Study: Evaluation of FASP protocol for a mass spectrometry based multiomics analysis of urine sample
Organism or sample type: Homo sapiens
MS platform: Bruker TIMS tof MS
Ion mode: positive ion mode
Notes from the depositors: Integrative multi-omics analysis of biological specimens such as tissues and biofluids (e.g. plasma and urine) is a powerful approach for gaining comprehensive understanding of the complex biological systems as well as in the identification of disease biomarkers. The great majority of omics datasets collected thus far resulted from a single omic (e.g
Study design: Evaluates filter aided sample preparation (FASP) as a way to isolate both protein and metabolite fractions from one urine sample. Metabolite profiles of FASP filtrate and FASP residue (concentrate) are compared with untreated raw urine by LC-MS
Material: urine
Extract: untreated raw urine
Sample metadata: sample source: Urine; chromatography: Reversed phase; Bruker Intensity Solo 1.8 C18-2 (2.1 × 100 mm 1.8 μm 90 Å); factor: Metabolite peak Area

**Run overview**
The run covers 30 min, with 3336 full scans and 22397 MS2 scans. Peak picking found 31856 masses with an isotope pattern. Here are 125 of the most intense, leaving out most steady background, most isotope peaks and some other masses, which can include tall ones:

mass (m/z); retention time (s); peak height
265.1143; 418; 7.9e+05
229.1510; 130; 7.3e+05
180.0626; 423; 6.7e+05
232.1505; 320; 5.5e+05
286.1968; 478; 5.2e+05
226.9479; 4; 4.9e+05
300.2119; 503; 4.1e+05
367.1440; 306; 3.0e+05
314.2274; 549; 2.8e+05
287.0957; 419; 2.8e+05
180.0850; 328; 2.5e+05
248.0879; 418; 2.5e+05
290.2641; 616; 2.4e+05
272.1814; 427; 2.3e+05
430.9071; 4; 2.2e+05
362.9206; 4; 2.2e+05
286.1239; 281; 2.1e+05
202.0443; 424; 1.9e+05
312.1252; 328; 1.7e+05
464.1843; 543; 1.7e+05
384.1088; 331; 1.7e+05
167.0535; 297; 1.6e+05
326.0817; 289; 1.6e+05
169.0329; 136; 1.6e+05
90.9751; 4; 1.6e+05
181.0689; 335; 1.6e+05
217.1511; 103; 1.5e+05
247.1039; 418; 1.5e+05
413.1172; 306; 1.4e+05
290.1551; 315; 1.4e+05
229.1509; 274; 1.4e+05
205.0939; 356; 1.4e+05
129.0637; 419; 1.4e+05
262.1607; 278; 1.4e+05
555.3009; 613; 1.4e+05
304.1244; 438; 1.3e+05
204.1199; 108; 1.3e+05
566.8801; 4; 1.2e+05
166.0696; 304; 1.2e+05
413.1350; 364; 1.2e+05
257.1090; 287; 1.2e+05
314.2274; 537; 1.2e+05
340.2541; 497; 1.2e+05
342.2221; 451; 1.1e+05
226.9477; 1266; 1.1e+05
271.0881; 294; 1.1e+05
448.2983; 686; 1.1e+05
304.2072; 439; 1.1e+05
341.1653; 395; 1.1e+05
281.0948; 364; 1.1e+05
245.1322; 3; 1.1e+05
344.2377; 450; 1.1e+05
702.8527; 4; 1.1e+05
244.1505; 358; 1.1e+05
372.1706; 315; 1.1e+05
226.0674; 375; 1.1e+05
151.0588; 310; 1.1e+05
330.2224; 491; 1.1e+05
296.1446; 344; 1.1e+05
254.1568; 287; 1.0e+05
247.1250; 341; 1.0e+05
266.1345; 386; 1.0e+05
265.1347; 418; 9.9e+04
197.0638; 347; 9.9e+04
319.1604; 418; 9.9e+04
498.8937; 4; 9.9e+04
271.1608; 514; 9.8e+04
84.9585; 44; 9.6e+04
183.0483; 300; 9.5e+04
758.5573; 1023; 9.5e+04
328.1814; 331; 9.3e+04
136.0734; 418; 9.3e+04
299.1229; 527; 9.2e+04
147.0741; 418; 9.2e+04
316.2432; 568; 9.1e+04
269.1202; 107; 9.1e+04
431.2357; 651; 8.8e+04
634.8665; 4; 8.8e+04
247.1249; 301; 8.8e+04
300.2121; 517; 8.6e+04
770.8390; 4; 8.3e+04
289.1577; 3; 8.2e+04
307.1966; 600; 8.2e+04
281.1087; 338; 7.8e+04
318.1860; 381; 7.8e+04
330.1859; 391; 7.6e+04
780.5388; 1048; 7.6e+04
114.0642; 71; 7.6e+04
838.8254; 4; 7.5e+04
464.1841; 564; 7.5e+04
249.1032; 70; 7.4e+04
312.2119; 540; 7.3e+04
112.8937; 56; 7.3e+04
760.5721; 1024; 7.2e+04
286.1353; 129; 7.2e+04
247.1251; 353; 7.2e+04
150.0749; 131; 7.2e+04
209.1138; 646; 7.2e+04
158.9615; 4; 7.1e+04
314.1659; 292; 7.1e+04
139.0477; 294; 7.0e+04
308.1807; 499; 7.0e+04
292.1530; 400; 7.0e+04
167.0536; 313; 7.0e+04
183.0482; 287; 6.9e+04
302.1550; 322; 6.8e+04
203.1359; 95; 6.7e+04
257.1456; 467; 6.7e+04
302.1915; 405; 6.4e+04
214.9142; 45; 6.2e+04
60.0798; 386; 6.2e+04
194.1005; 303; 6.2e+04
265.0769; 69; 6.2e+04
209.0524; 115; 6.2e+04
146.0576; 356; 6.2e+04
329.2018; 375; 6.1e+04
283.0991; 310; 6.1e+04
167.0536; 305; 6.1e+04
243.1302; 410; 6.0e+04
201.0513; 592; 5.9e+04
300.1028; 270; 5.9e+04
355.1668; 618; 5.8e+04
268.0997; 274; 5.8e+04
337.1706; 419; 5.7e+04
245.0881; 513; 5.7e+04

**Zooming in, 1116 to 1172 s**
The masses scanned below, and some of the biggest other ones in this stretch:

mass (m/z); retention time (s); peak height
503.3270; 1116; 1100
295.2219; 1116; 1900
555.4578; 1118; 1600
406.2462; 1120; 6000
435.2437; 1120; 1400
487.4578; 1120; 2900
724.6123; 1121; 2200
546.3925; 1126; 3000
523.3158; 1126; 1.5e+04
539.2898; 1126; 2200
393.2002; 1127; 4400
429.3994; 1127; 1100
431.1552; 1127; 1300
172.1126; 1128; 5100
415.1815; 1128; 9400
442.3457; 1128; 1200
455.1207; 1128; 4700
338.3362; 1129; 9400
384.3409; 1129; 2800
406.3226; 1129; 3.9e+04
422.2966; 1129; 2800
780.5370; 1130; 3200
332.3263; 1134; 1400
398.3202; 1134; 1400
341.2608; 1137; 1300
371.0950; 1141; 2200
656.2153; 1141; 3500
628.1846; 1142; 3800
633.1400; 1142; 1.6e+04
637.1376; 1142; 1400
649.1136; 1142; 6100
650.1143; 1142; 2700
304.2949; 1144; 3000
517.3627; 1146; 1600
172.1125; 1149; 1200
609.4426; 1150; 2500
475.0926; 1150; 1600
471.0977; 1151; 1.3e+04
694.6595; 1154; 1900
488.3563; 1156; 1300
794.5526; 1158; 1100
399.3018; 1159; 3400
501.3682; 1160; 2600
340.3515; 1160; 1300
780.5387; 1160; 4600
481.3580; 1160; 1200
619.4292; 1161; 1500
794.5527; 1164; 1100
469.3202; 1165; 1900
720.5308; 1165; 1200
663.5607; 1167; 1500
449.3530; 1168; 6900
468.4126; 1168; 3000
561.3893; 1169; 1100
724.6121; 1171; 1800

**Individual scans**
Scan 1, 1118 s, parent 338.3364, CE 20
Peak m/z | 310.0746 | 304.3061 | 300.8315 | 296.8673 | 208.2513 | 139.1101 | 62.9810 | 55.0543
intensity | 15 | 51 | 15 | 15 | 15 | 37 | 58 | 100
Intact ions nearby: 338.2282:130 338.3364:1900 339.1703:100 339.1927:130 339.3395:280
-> Tentative composition C22H44NO+. This scan alone may not settle the call. Some main peaks are unassigned, so the spectrum may be mixed.

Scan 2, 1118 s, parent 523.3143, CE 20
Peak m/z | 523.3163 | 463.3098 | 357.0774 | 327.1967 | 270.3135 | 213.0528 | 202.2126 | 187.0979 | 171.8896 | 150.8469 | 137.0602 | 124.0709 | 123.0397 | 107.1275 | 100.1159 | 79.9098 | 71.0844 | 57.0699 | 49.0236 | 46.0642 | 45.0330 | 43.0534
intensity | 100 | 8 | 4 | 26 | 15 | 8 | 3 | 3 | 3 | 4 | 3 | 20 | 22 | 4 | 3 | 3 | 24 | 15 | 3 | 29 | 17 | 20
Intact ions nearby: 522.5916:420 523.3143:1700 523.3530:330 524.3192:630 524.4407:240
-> Fragments with one fitting formula: 71.0844 C5H11+, 57.0699 C4H9+, 46.0642 C2H8N+, 45.0330 C2H5O+, 43.0534 C3H7+.

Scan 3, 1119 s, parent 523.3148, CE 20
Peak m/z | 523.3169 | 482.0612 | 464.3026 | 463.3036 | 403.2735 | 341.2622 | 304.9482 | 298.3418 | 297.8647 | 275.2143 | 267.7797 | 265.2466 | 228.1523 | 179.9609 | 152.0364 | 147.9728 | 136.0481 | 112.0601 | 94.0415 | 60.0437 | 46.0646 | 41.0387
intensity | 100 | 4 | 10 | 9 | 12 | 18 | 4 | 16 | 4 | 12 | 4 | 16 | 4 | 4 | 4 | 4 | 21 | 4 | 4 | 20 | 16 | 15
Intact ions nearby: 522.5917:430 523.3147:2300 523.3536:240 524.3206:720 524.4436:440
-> Fragments with one fitting formula: 60.0437 C2H6NO+, 46.0646 C2H8N+, 41.0387 C3H5+.

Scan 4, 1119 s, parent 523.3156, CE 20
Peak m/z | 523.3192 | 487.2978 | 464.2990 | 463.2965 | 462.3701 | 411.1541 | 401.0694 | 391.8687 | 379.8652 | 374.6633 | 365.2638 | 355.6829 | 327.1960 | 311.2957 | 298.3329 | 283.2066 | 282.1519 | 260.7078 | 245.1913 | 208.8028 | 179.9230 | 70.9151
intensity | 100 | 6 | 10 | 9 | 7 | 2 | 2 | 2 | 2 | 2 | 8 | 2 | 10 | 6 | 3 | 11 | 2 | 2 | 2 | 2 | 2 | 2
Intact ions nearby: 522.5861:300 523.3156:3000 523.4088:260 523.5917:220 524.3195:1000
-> Losses from the precursor: 2 H2O to 487.2978, C2H4O2 to 463.2965.

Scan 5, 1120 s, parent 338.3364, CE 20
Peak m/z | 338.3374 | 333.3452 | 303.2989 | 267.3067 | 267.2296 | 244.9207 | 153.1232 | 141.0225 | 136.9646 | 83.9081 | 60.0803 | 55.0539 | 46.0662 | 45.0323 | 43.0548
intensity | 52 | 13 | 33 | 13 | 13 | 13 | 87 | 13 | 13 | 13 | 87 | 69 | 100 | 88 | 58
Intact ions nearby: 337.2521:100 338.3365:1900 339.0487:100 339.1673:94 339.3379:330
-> C22H44NO+; most likely C22H43NO as [M+H]+. No structure assigned. This scan alone may not settle the call. (p = 0.86).
Peak assignments: 338.3374 precursor; 60.0803 C3H10N+; 55.0539 C4H7+; 46.0662 C2H8N+; 45.0323 C2H5O+; 43.0548 C3H7+

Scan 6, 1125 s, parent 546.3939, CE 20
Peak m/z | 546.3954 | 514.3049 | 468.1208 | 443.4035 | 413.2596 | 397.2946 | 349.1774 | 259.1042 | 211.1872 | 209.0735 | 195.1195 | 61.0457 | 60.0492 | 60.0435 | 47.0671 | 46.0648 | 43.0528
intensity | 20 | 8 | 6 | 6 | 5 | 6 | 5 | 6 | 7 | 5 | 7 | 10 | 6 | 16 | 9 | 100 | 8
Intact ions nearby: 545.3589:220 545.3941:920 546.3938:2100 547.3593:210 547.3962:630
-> Fragments with one fitting formula: 60.0435 C2H6NO+, 46.0648 C2H8N+, 43.0528 C3H7+.

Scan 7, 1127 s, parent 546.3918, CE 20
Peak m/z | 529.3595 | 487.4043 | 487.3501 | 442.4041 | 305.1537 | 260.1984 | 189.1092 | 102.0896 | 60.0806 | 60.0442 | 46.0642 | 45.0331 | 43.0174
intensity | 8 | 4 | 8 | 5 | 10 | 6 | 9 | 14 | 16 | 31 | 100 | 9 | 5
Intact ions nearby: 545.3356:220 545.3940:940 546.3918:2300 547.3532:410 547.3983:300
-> Fragments with one fitting formula: 60.0806 C3H10N+, 60.0442 C2H6NO+, 46.0642 C2H8N+, 45.0331 C2H5O+, 43.0174 C2H3O+. Formula candidates: C36H52NO3+ 0.44.

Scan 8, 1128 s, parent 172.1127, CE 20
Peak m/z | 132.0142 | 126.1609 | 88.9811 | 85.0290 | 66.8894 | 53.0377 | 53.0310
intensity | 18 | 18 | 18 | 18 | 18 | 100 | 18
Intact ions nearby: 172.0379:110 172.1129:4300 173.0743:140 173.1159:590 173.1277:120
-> Formula candidates: C12H14N+ 0.22.

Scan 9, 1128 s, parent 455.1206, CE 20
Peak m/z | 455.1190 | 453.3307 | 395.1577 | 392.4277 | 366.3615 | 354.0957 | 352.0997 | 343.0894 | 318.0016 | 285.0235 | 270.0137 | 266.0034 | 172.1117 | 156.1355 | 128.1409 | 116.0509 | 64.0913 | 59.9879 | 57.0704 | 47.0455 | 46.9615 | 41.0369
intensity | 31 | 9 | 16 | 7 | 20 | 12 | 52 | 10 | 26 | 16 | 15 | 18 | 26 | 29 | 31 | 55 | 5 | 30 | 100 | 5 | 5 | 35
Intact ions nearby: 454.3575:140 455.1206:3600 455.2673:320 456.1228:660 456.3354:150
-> Fragments with one fitting formula: 128.1409 C8H18N+, 57.0704 C4H9+, 41.0369 C3H5+. Formula candidates: C18H23N4O8S+ 0.14.

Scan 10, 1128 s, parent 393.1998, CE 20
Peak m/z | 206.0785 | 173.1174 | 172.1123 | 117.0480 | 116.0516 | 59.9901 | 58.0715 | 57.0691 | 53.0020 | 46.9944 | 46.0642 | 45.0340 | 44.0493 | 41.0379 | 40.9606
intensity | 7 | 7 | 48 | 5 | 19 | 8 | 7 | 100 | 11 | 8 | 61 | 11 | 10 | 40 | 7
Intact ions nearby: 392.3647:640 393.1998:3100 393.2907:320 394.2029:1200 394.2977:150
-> Tentative composition C18H37N2OS3+. (p = 0.53).
Peak assignments: 172.1123 C12H14N+; 117.0480 C4H9N2S+; 116.0516 C5H10NS+; 59.9901 CH2NS+; 57.0691 C4H9+; 53.0020 C3HO+; 46.9944 CH3S+; 46.0642 C2H8N+; 45.0340 C2H5O+; 44.0493 C2H6N+; 41.0379 C3H5+

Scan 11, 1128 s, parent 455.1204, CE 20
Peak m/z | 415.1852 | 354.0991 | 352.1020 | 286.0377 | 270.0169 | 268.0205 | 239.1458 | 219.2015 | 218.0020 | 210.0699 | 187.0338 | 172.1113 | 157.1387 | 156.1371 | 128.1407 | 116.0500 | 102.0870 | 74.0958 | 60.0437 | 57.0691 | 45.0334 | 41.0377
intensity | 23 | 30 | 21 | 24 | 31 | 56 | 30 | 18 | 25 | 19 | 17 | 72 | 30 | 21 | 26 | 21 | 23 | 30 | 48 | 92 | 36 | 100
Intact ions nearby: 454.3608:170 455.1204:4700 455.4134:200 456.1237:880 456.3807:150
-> Fragments with one fitting formula: 74.0958 C4H12N+, 60.0437 C2H6NO+, 57.0691 C4H9+, 45.0334 C2H5O+, 41.0377 C3H5+. Formula candidates: C18H23N4O8S+ 0.11.

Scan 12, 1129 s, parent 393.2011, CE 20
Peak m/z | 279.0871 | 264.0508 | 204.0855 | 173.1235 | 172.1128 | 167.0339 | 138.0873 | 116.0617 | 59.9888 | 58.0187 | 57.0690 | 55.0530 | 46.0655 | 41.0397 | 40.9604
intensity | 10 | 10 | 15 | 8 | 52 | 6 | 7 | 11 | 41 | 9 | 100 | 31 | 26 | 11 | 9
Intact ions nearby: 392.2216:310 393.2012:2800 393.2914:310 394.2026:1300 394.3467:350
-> Fragments with one fitting formula: 57.0690 C4H9+, 55.0530 C4H7+, 46.0655 C2H8N+, 41.0397 C3H5+.

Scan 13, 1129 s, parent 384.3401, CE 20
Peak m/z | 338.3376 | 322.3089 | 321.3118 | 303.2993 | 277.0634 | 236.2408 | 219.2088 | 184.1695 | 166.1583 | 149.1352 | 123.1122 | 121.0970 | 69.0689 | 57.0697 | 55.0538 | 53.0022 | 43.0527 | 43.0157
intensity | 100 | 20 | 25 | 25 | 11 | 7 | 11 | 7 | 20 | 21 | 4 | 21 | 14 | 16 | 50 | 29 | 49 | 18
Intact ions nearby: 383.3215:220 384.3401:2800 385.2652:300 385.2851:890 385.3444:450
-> Tentative composition C23H46NO3+. This scan alone may not settle the call. (p = 0.88).
Peak assignments: 338.3376 C22H44NO+ (CH2O2 lost); 322.3089 C21H40NO+ (C2H6O2 lost); 321.3118 C22H41O+ (CH5NO2 lost); 184.1695 C11H22NO+; 166.1583 C11H20N+; 69.0689 C5H9+; 57.0697 C4H9+; 55.0538 C4H7+; 53.0022 C3HO+; 43.0527 C3H7+; 43.0157 C2H3O+

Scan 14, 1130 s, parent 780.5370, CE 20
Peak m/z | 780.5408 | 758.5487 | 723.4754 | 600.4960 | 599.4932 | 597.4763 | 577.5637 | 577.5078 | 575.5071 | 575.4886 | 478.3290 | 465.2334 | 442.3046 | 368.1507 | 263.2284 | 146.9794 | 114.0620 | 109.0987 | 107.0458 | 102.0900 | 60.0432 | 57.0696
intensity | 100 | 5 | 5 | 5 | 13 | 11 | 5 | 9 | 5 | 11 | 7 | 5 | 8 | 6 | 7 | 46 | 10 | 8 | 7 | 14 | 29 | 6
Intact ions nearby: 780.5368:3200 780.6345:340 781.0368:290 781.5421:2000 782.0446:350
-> Fragments with one fitting formula: 60.0432 C2H6NO+, 57.0696 C4H9+.

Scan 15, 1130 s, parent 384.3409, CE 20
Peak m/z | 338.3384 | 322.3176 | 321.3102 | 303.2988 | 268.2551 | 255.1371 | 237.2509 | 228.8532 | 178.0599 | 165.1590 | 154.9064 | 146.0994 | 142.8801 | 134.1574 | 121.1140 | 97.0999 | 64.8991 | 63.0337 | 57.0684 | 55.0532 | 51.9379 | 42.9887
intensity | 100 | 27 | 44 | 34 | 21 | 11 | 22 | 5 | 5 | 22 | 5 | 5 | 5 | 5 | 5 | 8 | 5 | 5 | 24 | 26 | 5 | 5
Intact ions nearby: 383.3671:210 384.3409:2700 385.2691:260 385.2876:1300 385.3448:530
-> Tentative composition C23H46NO3+. This scan alone may not settle the call. (p = 0.88).
Peak assignments: 338.3384 C22H44NO+ (CH2O2 lost); 321.3102 C22H41O+ (CH5NO2 lost); 97.0999 C7H13+; 57.0684 C4H9+; 55.0532 C4H7+

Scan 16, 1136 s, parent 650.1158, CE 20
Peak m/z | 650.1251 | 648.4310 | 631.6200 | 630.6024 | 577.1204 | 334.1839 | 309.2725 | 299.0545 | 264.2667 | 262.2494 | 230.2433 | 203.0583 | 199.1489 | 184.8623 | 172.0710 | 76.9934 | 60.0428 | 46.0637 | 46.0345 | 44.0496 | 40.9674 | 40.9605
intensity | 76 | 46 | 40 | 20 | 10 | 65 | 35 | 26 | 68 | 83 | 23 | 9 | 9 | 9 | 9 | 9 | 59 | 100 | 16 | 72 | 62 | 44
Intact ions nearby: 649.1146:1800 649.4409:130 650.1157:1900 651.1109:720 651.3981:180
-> Fragments with one fitting formula: 60.0428 C2H6NO+, 46.0637 C2H8N+, 44.0496 C2H6N+.

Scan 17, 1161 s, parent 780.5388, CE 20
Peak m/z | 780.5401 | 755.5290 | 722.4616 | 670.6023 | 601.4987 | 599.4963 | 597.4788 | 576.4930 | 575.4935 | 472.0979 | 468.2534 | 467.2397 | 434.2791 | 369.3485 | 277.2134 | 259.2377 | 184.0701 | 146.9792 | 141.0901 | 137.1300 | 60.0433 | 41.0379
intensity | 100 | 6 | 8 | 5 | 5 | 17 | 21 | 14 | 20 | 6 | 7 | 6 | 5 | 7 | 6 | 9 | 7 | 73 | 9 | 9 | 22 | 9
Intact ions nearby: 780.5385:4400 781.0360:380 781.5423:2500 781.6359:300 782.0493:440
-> Tentative composition C42H80NNaO8P+. (p = 0.82). Class: Glycerophospholipids. This scan alone may not settle the call.
Peak assignments: 780.5401 precursor; 722.4616 C38H70NNaO8P+ (C4H10 lost); 434.2791 C23H42NNaO3P+; 141.0901 C8H13O2+; 60.0433 C2H6NO+; 41.0379 C3H5+

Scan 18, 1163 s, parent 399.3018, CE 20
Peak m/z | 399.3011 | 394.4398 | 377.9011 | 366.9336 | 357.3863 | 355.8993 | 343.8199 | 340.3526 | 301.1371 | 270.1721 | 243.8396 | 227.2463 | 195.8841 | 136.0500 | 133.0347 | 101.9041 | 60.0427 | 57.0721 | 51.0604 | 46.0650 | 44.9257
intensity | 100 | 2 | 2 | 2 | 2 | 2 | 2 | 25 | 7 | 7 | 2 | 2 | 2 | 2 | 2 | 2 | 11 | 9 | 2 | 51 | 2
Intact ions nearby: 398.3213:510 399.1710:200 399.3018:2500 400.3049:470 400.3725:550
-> Fragments with one fitting formula: 60.0427 C2H6NO+, 46.0650 C2H8N+.

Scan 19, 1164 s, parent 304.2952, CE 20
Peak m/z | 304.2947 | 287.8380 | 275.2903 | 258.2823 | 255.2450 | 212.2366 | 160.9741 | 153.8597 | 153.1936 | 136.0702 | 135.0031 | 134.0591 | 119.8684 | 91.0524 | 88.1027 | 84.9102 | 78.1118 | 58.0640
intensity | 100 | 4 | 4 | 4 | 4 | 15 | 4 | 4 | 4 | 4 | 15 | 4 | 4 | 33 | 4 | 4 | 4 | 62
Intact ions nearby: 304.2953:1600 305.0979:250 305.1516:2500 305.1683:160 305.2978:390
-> [M]+ of C21H38N; probably Benzododecinium, CCCCCCCCCCCC[N+](C)(C)Cc1ccccc1 or a near isomer. This scan alone may not settle the call. (p = 0.87).
Peak assignments: 304.2947 precursor; 212.2366 C14H30N+ (C7H8 lost); 91.0524 C7H7+; 58.0640 C3H8N+

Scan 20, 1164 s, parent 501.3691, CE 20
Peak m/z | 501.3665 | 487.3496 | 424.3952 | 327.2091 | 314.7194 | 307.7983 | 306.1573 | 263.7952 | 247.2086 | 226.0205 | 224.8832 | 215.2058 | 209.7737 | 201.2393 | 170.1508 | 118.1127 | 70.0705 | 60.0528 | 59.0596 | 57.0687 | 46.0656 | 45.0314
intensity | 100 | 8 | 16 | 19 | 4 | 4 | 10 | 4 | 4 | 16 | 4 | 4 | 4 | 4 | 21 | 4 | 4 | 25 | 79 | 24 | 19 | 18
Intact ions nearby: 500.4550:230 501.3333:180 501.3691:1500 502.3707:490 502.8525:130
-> Fragments with one fitting formula: 59.0596 C2H7N2+, 57.0687 C4H9+, 46.0656 C2H8N+, 45.0314 C2H5O+.

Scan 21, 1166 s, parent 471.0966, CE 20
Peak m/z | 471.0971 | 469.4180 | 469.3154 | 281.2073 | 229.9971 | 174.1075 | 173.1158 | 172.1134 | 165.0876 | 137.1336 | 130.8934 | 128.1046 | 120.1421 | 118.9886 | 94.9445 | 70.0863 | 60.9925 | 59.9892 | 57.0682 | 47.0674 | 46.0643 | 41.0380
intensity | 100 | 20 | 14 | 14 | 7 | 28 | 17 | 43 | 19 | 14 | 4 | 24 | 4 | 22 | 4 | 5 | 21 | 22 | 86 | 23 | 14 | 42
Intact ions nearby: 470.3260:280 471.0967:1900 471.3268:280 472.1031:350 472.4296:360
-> Fragments with one fitting formula: 137.1336 C10H17+, 57.0682 C4H9+, 46.0643 C2H8N+, 41.0380 C3H5+. Formula candidates: C20H24ClN2O7S+ 0.10.

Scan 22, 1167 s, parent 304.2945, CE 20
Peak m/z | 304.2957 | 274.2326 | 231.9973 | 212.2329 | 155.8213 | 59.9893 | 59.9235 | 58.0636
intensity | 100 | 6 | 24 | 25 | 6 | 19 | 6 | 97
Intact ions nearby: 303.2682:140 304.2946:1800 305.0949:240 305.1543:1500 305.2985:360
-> Tentatively Benzododecinium, CCCCCCCCCCCC[N+](C)(C)Cc1ccccc1 or a related isomer (C21H38N, [M]+). This scan alone may not settle the call. (p = 0.60).
Peak assignments: 304.2957 precursor; 58.0636 C3H8N+

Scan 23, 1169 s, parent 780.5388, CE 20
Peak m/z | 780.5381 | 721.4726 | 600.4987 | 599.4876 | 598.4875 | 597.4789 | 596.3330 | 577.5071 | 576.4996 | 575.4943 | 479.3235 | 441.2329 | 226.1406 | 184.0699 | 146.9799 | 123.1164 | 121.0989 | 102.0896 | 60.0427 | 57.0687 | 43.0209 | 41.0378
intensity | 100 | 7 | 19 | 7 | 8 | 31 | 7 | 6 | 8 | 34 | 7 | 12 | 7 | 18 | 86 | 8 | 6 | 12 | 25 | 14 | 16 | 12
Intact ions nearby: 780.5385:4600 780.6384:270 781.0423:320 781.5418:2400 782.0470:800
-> Tentatively the lipid PC 34:2 (C42H80NO8P, [M+Na]+). This scan alone may not settle the call. (p = 0.59).
Peak assignments: 780.5381 precursor; 721.4726 C39H71NaO8P+ (C3H9N lost); 596.3330 C29H52NNaO8P+; 146.9799 C2H5NaO4P+; 123.1164 C9H15+; 102.0896 C5H12NO+; 60.0427 C2H6NO+; 57.0687 C4H9+; 41.0378 C3H5+

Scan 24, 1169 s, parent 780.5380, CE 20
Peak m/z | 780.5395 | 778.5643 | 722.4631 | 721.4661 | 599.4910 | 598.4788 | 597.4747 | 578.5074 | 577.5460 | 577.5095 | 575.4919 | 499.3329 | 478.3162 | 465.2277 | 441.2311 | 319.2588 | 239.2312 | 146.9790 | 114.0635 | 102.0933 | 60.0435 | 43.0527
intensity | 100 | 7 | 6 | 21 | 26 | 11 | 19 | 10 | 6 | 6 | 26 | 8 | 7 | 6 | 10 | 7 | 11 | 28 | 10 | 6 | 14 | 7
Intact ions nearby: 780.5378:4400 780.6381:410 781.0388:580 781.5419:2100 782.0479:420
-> Composition C42H80NNaO8P+; not identified further. This scan alone may not settle the call. (p = 0.93).
Peak assignments: 780.5395 precursor; 722.4631 C38H70NNaO8P+ (C4H10 lost); 721.4661 C39H71NaO8P+ (C3H9N lost); 60.0435 C2H6NO+; 43.0527 C3H7+

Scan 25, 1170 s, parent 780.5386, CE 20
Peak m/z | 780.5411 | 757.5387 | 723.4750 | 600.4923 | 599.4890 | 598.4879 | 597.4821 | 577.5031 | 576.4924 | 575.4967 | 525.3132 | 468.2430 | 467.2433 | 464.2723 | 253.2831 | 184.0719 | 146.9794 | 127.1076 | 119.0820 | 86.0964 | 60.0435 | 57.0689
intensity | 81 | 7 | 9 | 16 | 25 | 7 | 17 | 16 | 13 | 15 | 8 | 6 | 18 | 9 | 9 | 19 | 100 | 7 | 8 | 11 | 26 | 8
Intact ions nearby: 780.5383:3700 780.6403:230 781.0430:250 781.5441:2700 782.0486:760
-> Composition C42H80NNaO8P+; not identified further. This scan alone may not settle the call. (p = 0.95).
Peak assignments: 780.5411 precursor; 468.2430 C22H40NNaO6P+; 86.0964 C5H12N+; 60.0435 C2H6NO+; 57.0689 C4H9+

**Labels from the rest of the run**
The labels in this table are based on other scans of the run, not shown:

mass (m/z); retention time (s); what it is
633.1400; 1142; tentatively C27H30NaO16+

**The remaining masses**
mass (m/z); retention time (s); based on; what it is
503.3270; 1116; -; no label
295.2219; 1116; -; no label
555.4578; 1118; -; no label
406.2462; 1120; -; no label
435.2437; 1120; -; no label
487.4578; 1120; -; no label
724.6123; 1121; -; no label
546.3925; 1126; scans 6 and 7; no label
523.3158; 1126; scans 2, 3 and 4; no label
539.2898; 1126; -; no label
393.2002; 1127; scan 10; tentatively C18H37N2OS3+, which with 415.1815, 431.1552 and 172.1126 fits [M+H]+ of C18H36N2OS3
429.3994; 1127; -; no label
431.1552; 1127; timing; probably [M+K]+ of the molecule that gives 393.2002 (tentatively C18H36N2OS3)
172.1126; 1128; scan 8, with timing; probably an in-source fragment of the molecule that gives 393.2002 (tentatively C18H36N2OS3)
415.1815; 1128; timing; probably [M+Na]+ of the molecule that gives 393.2002 (tentatively C18H36N2OS3)
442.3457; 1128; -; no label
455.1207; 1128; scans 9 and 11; no label
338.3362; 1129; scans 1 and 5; probably C22H43NO [M+H]+
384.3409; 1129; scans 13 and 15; tentatively C23H46NO3+, which with 406.3226 and 422.2966 fits [M+H]+ of C23H45NO3
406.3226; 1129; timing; probably [M+Na]+ of the molecule that gives 384.3409 (tentatively C23H45NO3)
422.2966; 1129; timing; probably [M+K]+ of the molecule that gives 384.3409 (tentatively C23H45NO3)
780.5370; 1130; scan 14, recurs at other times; no label (perhaps background, or a peak's tail)
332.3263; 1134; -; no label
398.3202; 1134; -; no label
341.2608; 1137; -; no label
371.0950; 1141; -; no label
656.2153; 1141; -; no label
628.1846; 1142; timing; probably [M+NH4]+ of the molecule that gives 633.1400 (tentatively C27H30O16)
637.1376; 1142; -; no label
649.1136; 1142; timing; probably [M+K]+ of the molecule that gives 633.1400 (tentatively C27H30O16)
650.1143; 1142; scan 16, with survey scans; probably an isotope peak of 649.1136
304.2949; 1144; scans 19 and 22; likely Benzododecinium or an isomer, C21H38N [M]+, usually a lab contaminant
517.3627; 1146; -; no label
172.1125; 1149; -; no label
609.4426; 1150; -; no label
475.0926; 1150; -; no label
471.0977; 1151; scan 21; no label
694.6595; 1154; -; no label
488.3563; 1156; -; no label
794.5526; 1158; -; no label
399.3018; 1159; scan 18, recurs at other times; no label (perhaps background, or a peak's tail)
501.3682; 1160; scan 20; no label
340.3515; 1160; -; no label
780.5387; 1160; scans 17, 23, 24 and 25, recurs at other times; tentatively PC 34:2, C42H80NO8P [M+Na]+ (perhaps background, or a peak's tail)
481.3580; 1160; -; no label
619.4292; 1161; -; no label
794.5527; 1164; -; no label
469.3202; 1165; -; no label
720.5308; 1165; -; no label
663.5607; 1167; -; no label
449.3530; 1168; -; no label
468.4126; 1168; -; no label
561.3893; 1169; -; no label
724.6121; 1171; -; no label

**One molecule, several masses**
- At 1127 s, 4 masses probably come from one molecule, C18H36N2OS3: 393.2002 [M+H]+, 415.1815 [M+Na]+, 431.1552 [M+K]+ and 172.1126 fragment.
- At 1129 s, 3 masses probably come from one molecule, C23H45NO3: 384.3409 [M+H]+, 406.3226 [M+Na]+ and 422.2966 [M+K]+.
- At 1142 s, 3 masses probably come from one molecule, C27H30O16: 633.1400 [M+Na]+, 628.1846 [M+NH4]+ and 649.1136 [M+K]+.